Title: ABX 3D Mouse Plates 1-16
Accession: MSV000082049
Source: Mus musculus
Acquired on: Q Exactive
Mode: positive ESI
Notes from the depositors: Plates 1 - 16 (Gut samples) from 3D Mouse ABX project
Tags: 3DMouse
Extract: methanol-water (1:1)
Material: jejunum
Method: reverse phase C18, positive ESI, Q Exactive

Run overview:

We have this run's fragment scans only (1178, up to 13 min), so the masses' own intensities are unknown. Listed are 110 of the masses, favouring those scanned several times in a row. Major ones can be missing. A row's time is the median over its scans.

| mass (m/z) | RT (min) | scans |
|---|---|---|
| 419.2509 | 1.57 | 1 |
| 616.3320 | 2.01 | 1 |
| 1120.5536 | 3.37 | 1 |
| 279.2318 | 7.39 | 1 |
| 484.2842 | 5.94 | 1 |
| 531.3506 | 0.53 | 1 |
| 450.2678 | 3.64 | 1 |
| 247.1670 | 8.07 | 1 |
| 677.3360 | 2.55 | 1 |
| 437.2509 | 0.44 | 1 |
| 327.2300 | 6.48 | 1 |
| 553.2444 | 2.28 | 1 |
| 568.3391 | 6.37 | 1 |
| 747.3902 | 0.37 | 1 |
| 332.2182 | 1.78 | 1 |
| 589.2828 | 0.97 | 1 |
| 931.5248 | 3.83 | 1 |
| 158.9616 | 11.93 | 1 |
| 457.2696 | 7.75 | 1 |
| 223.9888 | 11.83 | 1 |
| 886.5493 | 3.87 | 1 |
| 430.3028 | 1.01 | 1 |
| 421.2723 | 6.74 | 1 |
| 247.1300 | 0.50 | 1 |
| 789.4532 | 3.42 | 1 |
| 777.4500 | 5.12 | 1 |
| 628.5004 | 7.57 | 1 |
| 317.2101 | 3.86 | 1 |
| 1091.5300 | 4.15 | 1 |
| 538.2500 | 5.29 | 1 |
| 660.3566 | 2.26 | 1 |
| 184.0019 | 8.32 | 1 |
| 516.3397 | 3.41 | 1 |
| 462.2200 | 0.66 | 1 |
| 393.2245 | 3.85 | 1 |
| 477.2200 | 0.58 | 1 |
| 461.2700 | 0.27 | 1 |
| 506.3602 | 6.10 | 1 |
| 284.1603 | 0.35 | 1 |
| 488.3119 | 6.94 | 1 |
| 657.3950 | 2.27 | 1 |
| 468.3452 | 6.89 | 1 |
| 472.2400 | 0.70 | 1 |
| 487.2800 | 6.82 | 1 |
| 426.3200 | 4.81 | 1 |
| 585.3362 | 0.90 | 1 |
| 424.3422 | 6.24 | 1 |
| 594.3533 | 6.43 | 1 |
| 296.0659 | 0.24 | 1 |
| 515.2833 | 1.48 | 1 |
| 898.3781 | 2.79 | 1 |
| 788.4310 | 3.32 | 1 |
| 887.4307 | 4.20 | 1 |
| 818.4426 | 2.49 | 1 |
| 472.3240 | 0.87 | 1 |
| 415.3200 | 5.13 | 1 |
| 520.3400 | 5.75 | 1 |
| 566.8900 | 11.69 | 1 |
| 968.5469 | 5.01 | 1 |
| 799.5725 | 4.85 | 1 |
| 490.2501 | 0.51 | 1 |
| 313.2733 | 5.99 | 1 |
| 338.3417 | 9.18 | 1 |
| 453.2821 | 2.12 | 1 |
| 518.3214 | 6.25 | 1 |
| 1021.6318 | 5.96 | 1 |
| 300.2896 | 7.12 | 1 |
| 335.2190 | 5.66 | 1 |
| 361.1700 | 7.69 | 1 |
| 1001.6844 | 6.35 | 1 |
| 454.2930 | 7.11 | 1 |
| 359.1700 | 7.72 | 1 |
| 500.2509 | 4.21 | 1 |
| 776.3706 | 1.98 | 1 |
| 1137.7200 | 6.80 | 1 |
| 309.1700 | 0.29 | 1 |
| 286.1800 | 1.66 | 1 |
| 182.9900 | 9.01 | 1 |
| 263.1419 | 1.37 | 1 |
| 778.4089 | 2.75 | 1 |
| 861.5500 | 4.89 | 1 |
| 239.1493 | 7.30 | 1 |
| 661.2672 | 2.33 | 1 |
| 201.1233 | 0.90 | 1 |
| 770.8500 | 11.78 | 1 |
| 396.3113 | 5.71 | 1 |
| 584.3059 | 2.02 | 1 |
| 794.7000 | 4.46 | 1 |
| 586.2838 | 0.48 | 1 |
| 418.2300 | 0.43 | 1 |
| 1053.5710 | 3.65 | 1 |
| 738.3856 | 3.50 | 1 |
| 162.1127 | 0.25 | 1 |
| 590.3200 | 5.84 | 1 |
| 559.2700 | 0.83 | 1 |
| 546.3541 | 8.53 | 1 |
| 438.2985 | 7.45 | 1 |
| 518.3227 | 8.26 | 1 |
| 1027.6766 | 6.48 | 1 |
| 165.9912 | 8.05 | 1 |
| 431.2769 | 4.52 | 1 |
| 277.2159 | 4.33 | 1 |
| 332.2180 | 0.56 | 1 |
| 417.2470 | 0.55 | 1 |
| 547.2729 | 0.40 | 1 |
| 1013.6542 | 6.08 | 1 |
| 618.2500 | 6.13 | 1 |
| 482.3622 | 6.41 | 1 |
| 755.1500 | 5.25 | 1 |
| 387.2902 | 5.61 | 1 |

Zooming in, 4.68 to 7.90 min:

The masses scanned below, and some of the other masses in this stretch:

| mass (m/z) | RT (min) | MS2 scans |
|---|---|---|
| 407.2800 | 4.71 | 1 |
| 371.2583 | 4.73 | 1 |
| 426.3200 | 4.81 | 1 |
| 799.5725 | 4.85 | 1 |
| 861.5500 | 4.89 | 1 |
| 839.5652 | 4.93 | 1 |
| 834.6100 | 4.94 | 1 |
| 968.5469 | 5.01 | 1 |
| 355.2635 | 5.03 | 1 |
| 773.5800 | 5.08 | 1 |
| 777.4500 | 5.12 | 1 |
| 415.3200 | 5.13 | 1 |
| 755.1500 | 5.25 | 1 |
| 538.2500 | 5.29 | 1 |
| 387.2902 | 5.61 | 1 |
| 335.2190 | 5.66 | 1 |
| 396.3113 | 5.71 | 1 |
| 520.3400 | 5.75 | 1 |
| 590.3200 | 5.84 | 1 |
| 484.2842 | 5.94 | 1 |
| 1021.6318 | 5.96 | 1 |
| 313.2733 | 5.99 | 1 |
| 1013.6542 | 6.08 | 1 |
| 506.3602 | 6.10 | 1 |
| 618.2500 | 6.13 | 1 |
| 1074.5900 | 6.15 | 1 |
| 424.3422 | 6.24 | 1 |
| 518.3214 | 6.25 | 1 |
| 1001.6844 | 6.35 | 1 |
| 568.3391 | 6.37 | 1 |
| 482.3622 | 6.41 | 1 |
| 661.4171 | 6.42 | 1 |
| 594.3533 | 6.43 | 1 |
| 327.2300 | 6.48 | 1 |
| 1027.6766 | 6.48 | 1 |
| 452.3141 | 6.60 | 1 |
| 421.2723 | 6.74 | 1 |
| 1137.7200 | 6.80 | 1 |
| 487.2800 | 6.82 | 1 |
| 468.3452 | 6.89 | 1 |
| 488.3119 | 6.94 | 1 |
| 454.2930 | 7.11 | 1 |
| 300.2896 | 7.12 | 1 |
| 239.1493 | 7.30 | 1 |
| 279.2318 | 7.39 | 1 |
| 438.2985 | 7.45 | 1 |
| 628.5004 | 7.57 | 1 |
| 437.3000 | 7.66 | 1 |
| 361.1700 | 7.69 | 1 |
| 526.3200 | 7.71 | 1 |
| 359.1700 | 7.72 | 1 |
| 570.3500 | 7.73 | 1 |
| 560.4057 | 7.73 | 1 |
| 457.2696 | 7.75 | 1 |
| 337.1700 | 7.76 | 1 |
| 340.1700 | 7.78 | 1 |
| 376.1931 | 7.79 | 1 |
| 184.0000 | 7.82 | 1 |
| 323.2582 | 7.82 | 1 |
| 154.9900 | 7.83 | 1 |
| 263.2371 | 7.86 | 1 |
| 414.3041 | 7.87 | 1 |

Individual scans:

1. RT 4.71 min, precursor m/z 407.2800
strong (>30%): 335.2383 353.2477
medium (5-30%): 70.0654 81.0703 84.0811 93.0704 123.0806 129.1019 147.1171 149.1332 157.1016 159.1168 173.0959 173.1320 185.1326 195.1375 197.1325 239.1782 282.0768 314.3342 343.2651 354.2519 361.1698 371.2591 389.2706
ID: Tentatively CC(CCC(=O)O)C1CCC2C3C(=O)C(O)C4CC(O)CCC4(C)C3CCC12C or a related isomer (C24H38O5, [M+H]+). Confidence 0.60.
Annotated peaks:
  81.0703 C6H9+
  93.0704 C7H9+
  123.0806 C8H11O+
  147.1171 C11H15+
  149.1332 C11H17+
  157.1016 C12H13+
  159.1168 C12H15+
  173.0959 C12H13O+
  173.1320 C13H17+
  185.1326 C14H17+
  195.1375 C12H19O2+
  197.1325 C15H17+
  335.2383 C24H31O+
  343.2651 C23H35O2+ loss of CH2O2 + H2O
  353.2477 C24H33O2+ loss of 3 H2O
  371.2591 C24H35O3+ loss of 2 H2O
  389.2706 C24H37O4+ loss of H2O

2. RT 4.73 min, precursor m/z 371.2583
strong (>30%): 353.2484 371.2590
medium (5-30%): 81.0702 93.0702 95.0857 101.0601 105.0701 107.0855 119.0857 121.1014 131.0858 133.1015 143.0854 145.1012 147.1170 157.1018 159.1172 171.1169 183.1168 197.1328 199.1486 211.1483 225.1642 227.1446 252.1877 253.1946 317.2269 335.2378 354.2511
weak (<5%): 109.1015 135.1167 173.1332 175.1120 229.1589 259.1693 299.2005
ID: Comes out with scan 1, and together they fit one molecule, C24H38O5, as [M+H]+ there and [M+H-2H2O]+ here. So this ion is probably C24H35O3+.
Annotated peaks:
  81.0702 C6H9+
  93.0702 C7H9+
  95.0857 C7H11+
  101.0601 C5H9O2+
  105.0701 C8H9+
  107.0855 C8H11+
  109.1015 C8H13+
  119.0857 C9H11+
  121.1014 C9H13+
  131.0858 C10H11+
  133.1015 C10H13+
  135.1167 C10H15+
  143.0854 C11H11+
  145.1012 C11H13+
  147.1170 C11H15+
  157.1018 C12H13+
  159.1172 C12H15+
  171.1169 C13H15+
  173.1332 C13H17+ loss of C11H18O3
  175.1120 C12H15O+ loss of C12H20O2
  183.1168 C14H15+ loss of C10H20O3
  197.1328 C15H17+ loss of C9H18O3
  199.1486 C15H19+ loss of C9H16O3
  211.1483 C16H19+ loss of C8H16O3
  225.1642 C17H21+ loss of C7H14O3
  229.1589 C16H21O+ loss of C8H14O2
  253.1946 C19H25+ loss of C5H10O3
  259.1693 C17H23O2+ loss of C7H12O
  299.2005 C20H27O2+ loss of C4H8O
  317.2269 C24H29+ loss of 3 H2O
  335.2378 C24H31O+ loss of 2 H2O
  353.2484 C24H33O2+ loss of H2O
  371.2590 precursor

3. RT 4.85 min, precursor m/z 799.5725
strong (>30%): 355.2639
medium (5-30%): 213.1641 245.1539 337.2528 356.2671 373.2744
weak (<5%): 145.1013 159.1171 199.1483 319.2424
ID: Ion formula C48H79O9+; adduct and structure open. This ion alone may not settle the call. Confidence 0.90.
Annotated peaks:
  145.1013 C11H13+
  159.1171 C12H15+
  199.1483 C15H19+
  213.1641 C16H21+
  245.1539 C16H21O2+
  319.2424 C24H31+
  337.2528 C24H33O+
  355.2639 C24H35O2+
  373.2744 C24H37O3+

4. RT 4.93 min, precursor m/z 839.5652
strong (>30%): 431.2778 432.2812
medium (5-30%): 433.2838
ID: Ion formula C48H80NaO10+; adduct and structure open. Confidence 0.99.

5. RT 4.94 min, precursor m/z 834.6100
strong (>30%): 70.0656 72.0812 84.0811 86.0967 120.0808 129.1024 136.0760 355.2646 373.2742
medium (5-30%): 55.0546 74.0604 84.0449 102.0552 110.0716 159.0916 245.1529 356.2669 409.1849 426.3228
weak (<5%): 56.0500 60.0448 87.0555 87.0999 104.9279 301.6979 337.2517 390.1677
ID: Ion formula C48H84NO10+; adduct and structure open. This ion alone may not settle the call. Confidence 0.94.
Annotated peaks:
  55.0546 C4H7+
  56.0500 C3H6N+
  60.0448 C2H6NO+
  70.0656 C4H8N+
  72.0812 C4H10N+
  74.0604 C3H8NO+
  84.0449 C4H6NO+
  84.0811 C5H10N+
  86.0967 C5H12N+
  102.0552 C4H8NO2+
  120.0808 C8H10N+
  136.0760 C8H10NO+
  245.1529 C16H21O2+
  337.2517 C24H33O+
  355.2646 C24H35O2+
  373.2742 C24H37O3+
  409.1849 C21H29O8+
  426.3228 C24H44NO5+

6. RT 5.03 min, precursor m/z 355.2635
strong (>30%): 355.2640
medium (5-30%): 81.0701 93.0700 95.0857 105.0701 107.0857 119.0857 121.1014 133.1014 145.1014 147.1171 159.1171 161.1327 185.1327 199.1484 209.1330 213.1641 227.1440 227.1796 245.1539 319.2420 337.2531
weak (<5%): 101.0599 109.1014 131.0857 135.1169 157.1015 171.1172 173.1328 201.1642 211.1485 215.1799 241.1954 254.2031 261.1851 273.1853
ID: Ion formula C24H35O2+; adduct and structure open. Confidence 1.00. Likely class: Steroids and steroid derivatives.
Annotated peaks:
  81.0701 C6H9+
  93.0700 C7H9+
  95.0857 C7H11+
  101.0599 C5H9O2+
  105.0701 C8H9+
  107.0857 C8H11+
  109.1014 C8H13+
  119.0857 C9H11+
  121.1014 C9H13+
  131.0857 C10H11+
  133.1014 C10H13+
  135.1169 C10H15+
  145.1014 C11H13+
  147.1171 C11H15+
  157.1015 C12H13+ loss of C12H22O2
  159.1171 C12H15+ loss of C12H20O2
  161.1327 C12H17+ loss of C12H18O2
  171.1172 C13H15+ loss of C11H20O2
  173.1328 C13H17+ loss of C11H18O2
  185.1327 C14H17+ loss of C10H18O2
  199.1484 C15H19+ loss of C9H16O2
  201.1642 C15H21+ loss of C9H14O2
  209.1330 C16H17+ loss of C8H18O2
  211.1485 C16H19+ loss of C8H16O2
  213.1641 C16H21+ loss of C8H14O2
  215.1799 C16H23+ loss of C8H12O2
  227.1440 C16H19O+ loss of C8H16O
  227.1796 C17H23+ loss of C7H12O2
  241.1954 C18H25+ loss of C6H10O2
  245.1539 C16H21O2+ loss of C8H14
  254.2031 C19H26+•
  261.1851 C17H25O2+ loss of C7H10
  273.1853 C18H25O2+ loss of C6H10
  319.2420 C24H31+ loss of 2 H2O
  337.2531 C24H33O+ loss of H2O
  355.2640 precursor

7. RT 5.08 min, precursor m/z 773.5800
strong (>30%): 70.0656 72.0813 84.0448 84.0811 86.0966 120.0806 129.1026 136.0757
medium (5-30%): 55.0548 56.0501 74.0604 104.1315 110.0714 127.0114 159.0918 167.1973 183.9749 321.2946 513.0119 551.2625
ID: Fragments with one fitting formula: 159.0918 C10H11N2+, 136.0757 C8H10NO+, 120.0806 C8H10N+, 110.0714 C5H8N3+, 86.0966 C5H12N+, 84.0811 C5H10N+, 84.0448 C4H6NO+, 74.0604 C3H8NO+, 72.0813 C4H10N+, 70.0656 C4H8N+, 56.0501 C3H6N+, 55.0548 C4H7+. Often a marker: 136.0757 (tyrosine immonium), 120.0806 (phenylalanine immonium), 86.0966 (leucine or isoleucine immonium); isomers are possible.

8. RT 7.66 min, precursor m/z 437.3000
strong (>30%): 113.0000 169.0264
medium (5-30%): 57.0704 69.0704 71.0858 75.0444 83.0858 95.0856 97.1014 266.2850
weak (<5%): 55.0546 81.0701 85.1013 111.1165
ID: Ion C22H46O6P+, likely [M+H]+ of C22H45O6P; structure open. Confidence 0.81.
Structure candidates for C22H45O6P [M+H]+, most likely first:
  CCCCCCCCC=CCCCCCCCCOCC(O)COP(=O)(O)OC (in silico) 18%
  not listed 82%
Annotated peaks:
  55.0546 C4H7+
  57.0704 C4H9+
  69.0704 C5H9+
  71.0858 C5H11+
  75.0444 C3H7O2+
  81.0701 C6H9+
  83.0858 C6H11+
  85.1013 C6H13+
  95.0856 C7H11+
  97.1014 C7H13+
  111.1165 C8H15+
  113.0000 CH6O4P+
  169.0264 C4H10O5P+

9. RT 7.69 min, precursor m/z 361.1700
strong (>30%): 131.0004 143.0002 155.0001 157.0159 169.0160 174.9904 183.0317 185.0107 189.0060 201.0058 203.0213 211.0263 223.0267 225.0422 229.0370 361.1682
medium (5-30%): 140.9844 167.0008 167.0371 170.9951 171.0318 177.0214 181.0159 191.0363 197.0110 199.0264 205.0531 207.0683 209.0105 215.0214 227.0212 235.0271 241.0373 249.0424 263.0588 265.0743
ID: Probably not a sample metabolite as such: nickel adduct ion, NiC17H35O2S+. Confidence 0.69.

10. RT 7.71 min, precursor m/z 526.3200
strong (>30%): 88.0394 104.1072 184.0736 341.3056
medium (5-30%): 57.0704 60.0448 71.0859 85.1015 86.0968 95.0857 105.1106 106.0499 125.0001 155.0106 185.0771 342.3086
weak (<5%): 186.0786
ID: Fragments with one fitting formula: 106.0499 C3H8NO3+, 104.1072 C5H14NO+, 95.0857 C7H11+, 88.0394 C3H6NO2+, 86.0968 C5H12N+, 85.1015 C6H13+, 71.0859 C5H11+, 60.0448 C2H6NO+, 57.0704 C4H9+. Often a marker: 104.1072 (choline); isomers are possible.

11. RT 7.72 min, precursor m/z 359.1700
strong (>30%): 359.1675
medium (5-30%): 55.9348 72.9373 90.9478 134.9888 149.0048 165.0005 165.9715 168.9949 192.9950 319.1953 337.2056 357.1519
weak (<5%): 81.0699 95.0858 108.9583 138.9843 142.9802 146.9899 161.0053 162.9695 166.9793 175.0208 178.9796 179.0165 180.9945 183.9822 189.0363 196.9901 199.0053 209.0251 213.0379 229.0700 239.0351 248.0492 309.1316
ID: Probably not a sample metabolite as such: iron adduct ion, FeC17H35O2S+. Confidence 0.73.

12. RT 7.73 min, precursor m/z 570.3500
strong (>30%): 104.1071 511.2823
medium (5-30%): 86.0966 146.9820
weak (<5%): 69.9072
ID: A weak lead: LPC 20:2, C28H54NO7P, [M+Na]+. Confidence 0.54.
Annotated peaks:
  86.0966 C5H12N+
  104.1071 C5H14NO+
  146.9820 C2H5NaO4P+
  511.2823 C25H45NaO7P+ loss of C3H9N

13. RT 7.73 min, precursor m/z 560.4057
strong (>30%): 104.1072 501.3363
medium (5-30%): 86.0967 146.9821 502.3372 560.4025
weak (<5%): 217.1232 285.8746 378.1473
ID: Likely the lipid LPC O-20:0 (C28H60NO6P, [M+Na]+). Confidence 0.78.
Annotated peaks:
  86.0967 C5H12N+
  104.1072 C5H14NO+
  146.9821 C2H5NaO4P+
  217.1232 C14H17O2+
  560.4025 precursor

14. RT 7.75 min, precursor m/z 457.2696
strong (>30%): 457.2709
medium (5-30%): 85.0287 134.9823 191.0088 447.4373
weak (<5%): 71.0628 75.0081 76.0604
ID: Ion C22H43NaO6P+, likely [M+Na]+ of C22H43O6P; structure open. This scan alone may not settle the call. Confidence 0.77.
Annotated peaks:
  75.0081 C2H3O3+
  85.0287 C4H5O2+
  134.9823 CH5NaO4P+
  191.0088 C4H9NaO5P+
  457.2709 precursor

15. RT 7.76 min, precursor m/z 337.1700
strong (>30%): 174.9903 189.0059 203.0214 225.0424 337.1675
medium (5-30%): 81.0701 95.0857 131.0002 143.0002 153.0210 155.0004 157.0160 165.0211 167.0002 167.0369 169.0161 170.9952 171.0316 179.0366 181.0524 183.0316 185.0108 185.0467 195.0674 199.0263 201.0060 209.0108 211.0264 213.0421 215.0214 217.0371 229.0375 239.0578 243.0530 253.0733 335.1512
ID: Probably not a sample metabolite as such: nickel adduct ion, NiC15H35O2S+. Confidence 0.66.

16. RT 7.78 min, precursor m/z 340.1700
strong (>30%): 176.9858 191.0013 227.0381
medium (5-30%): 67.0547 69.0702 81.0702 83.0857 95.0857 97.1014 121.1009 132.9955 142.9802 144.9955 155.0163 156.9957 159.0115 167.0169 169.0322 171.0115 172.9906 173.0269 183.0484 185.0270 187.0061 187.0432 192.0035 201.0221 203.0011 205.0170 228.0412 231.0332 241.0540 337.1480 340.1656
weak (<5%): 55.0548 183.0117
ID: Fragments with one fitting formula: 121.1009 C9H13+, 97.1014 C7H13+, 95.0857 C7H11+, 83.0857 C6H11+, 81.0702 C6H9+, 69.0702 C5H9+, 67.0547 C5H7+.

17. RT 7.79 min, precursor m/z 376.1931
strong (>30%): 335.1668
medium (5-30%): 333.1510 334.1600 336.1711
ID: Candidate ion formulas, none certain: C21H30NO3S+ 0.20.

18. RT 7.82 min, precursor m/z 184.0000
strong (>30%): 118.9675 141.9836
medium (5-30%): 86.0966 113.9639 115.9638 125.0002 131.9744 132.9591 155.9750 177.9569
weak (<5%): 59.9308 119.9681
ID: Likely inorganic or metal-containing ion. Confidence 0.80.

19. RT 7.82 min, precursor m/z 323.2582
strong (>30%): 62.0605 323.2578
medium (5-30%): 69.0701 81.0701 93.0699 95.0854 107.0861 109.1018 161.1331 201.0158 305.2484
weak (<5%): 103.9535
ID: Ion formula C20H35O3+; adduct and structure open. Confidence 1.00.
Structure candidates for C20H34O3 [M+H]+, most likely first:
  CCCCCc1oc(CCCCCCCCC(=O)O)c(C)c1C 17%
  9-(5-hexyl-3-methylfuran-2-yl)nonanoic acid, CCCCCCc1cc(C)c(CCCCCCCCC(=O)O)o1 6%
  CCCc1oc(CCCCCCCCCCC(=O)O)c(C)c1C 5%
  7-(5-heptyl-3,4-dimethylfuran-2-yl)heptanoic acid, CCCCCCCc1oc(CCCCCCC(=O)O)c(C)c1C 4%
  not listed 68%
Annotated peaks:
  69.0701 C5H9+
  81.0701 C6H9+
  93.0699 C7H9+
  95.0854 C7H11+
  107.0861 C8H11+
  109.1018 C8H13+
  161.1331 C12H17+ loss of C8H18O3
  305.2484 C20H33O2+ loss of H2O
  323.2578 precursor

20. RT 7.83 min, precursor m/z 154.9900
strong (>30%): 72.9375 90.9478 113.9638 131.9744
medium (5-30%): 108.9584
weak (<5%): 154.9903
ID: Likely inorganic or metal-containing ion. Confidence 0.80.

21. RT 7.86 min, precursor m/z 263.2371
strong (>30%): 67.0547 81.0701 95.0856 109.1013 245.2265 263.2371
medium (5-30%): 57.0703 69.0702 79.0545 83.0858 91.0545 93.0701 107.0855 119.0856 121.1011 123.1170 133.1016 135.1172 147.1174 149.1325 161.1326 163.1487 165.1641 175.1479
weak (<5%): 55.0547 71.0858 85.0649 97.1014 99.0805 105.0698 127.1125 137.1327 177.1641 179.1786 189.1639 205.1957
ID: Ion formula C18H31O+; adduct and structure open. Confidence 1.00.
Annotated peaks:
  55.0547 C4H7+
  57.0703 C4H9+
  67.0547 C5H7+ loss of C13H24O
  69.0702 C5H9+ loss of C13H22O
  71.0858 C5H11+ loss of C13H20O
  79.0545 C6H7+ loss of C12H24O
  81.0701 C6H9+ loss of C12H22O
  83.0858 C6H11+ loss of C12H20O
  85.0649 C5H9O+ loss of C13H22
  91.0545 C7H7+ loss of C11H24O
  93.0701 C7H9+ loss of C11H22O
  95.0856 C7H11+ loss of C11H20O
  97.1014 C7H13+ loss of C11H18O
  99.0805 C6H11O+ loss of C12H20
  105.0698 C8H9+ loss of C10H22O
  107.0855 C8H11+ loss of C10H20O
  109.1013 C8H13+ loss of C10H18O
  119.0856 C9H11+ loss of C9H20O
  121.1011 C9H13+ loss of C9H18O
  123.1170 C9H15+ loss of C9H16O
  127.1125 C8H15O+ loss of C10H16
  133.1016 C10H13+ loss of C8H18O
  135.1172 C10H15+ loss of C8H16O
  137.1327 C10H17+ loss of C8H14O
  147.1174 C11H15+ loss of C7H16O
  149.1325 C11H17+ loss of C7H14O
  161.1326 C12H17+ loss of C6H14O
  163.1487 C12H19+ loss of C6H12O
  165.1641 C12H21+ loss of C6H10O
  175.1479 C13H19+ loss of C5H12O
  177.1641 C13H21+ loss of C5H10O
  189.1639 C14H21+ loss of C4H10O
  205.1957 C15H25+ loss of C3H6O
  245.2265 C18H29+ loss of H2O
  263.2371 precursor

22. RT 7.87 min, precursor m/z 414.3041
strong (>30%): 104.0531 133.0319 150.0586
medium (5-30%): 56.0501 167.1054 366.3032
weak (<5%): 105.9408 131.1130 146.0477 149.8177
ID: Likely the lipid FA 18:1 amide of methionine (C23H43NO3S, [M+H]+). Confidence 0.79.
Annotated peaks:
  56.0501 C3H6N+
  104.0531 C4H10NS+
  133.0319 C5H9O2S+
  150.0586 C5H12NO2S+

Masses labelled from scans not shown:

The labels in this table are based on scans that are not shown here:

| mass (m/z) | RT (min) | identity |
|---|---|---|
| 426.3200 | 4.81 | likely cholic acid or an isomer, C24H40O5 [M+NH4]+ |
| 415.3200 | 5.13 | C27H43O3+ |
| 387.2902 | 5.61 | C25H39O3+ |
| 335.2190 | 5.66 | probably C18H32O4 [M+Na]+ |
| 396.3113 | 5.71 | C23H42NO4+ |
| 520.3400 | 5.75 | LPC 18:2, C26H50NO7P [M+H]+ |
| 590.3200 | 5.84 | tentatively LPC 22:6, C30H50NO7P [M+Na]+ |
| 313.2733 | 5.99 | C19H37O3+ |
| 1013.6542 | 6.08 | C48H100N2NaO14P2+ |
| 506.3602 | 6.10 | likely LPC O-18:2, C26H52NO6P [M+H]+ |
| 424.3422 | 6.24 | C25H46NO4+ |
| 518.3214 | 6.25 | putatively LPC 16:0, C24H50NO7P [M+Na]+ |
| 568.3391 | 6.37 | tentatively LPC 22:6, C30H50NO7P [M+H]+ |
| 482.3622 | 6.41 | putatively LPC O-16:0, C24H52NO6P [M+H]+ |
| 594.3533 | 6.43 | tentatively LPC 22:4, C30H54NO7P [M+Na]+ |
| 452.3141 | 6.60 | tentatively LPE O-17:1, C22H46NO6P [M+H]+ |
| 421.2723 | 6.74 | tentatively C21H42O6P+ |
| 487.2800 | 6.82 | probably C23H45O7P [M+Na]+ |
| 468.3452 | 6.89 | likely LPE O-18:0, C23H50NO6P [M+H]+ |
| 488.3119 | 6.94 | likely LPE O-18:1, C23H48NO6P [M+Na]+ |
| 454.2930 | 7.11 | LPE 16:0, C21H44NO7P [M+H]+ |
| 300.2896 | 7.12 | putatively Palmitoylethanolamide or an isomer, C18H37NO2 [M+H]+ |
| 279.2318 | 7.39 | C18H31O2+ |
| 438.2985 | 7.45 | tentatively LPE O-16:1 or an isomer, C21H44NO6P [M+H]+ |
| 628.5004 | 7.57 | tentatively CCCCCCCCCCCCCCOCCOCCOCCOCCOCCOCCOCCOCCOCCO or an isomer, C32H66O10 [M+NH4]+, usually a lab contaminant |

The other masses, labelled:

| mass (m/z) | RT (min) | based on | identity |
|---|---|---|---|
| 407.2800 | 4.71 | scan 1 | tentatively CC(CCC(=O)O)C1CCC2C3C(=O)C(O)C4CC(O)CCC4(C)C3CCC12C or an isomer, C24H38O5 [M+H]+ |
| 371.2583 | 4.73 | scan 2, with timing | probably [M+H-2H2O]+ of the molecule that gives 407.2800 (C24H38O5) |
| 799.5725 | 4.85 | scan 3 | probably C48H79O9+ |
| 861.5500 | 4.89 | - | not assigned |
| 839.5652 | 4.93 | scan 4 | C48H80NaO10+ |
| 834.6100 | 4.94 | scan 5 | probably C48H84NO10+ |
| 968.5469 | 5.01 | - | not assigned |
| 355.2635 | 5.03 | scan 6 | C24H35O2+ |
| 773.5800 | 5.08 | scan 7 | not assigned |
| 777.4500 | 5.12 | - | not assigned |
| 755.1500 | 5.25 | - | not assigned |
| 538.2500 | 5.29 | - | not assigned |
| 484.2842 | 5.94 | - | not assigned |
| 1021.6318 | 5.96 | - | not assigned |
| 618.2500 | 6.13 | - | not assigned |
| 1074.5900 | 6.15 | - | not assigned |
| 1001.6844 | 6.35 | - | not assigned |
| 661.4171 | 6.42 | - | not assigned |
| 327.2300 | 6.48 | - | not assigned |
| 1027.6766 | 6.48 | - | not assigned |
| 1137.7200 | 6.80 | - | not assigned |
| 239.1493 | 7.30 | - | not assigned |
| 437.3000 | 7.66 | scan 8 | probably C22H45O6P [M+H]+ |
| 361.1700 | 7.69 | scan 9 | probably a nickel adduct ion |
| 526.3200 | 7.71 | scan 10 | not assigned |
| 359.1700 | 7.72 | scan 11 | probably an iron adduct ion |
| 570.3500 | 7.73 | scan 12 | tentatively LPC 20:2, C28H54NO7P [M+Na]+ |
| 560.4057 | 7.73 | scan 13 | likely LPC O-20:0, C28H60NO6P [M+Na]+ |
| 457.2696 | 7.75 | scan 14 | probably C22H43O6P [M+Na]+ |
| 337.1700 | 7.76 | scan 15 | probably a nickel adduct ion |
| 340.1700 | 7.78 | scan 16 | not assigned |
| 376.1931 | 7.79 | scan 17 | not assigned |
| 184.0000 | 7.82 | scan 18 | probably an inorganic or metal-containing ion |
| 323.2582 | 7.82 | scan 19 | C20H35O3+ |
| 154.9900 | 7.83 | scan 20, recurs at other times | probably an inorganic or metal-containing ion (perhaps background, or a peak's tail) |
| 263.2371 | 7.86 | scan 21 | C18H31O+ |
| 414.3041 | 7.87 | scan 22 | likely FA 18:1 amide of methionine, C23H43NO3S [M+H]+ |

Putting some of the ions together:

- At 4.71 min, 2 masses probably come from one molecule, tentatively CC(CCC(=O)O)C1CCC2C3C(=O)C(O)C4CC(O)CCC4(C)C3CCC12C or an isomer (C24H38O5): 407.2800 [M+H]+ and 371.2583 [M+H-2H2O]+.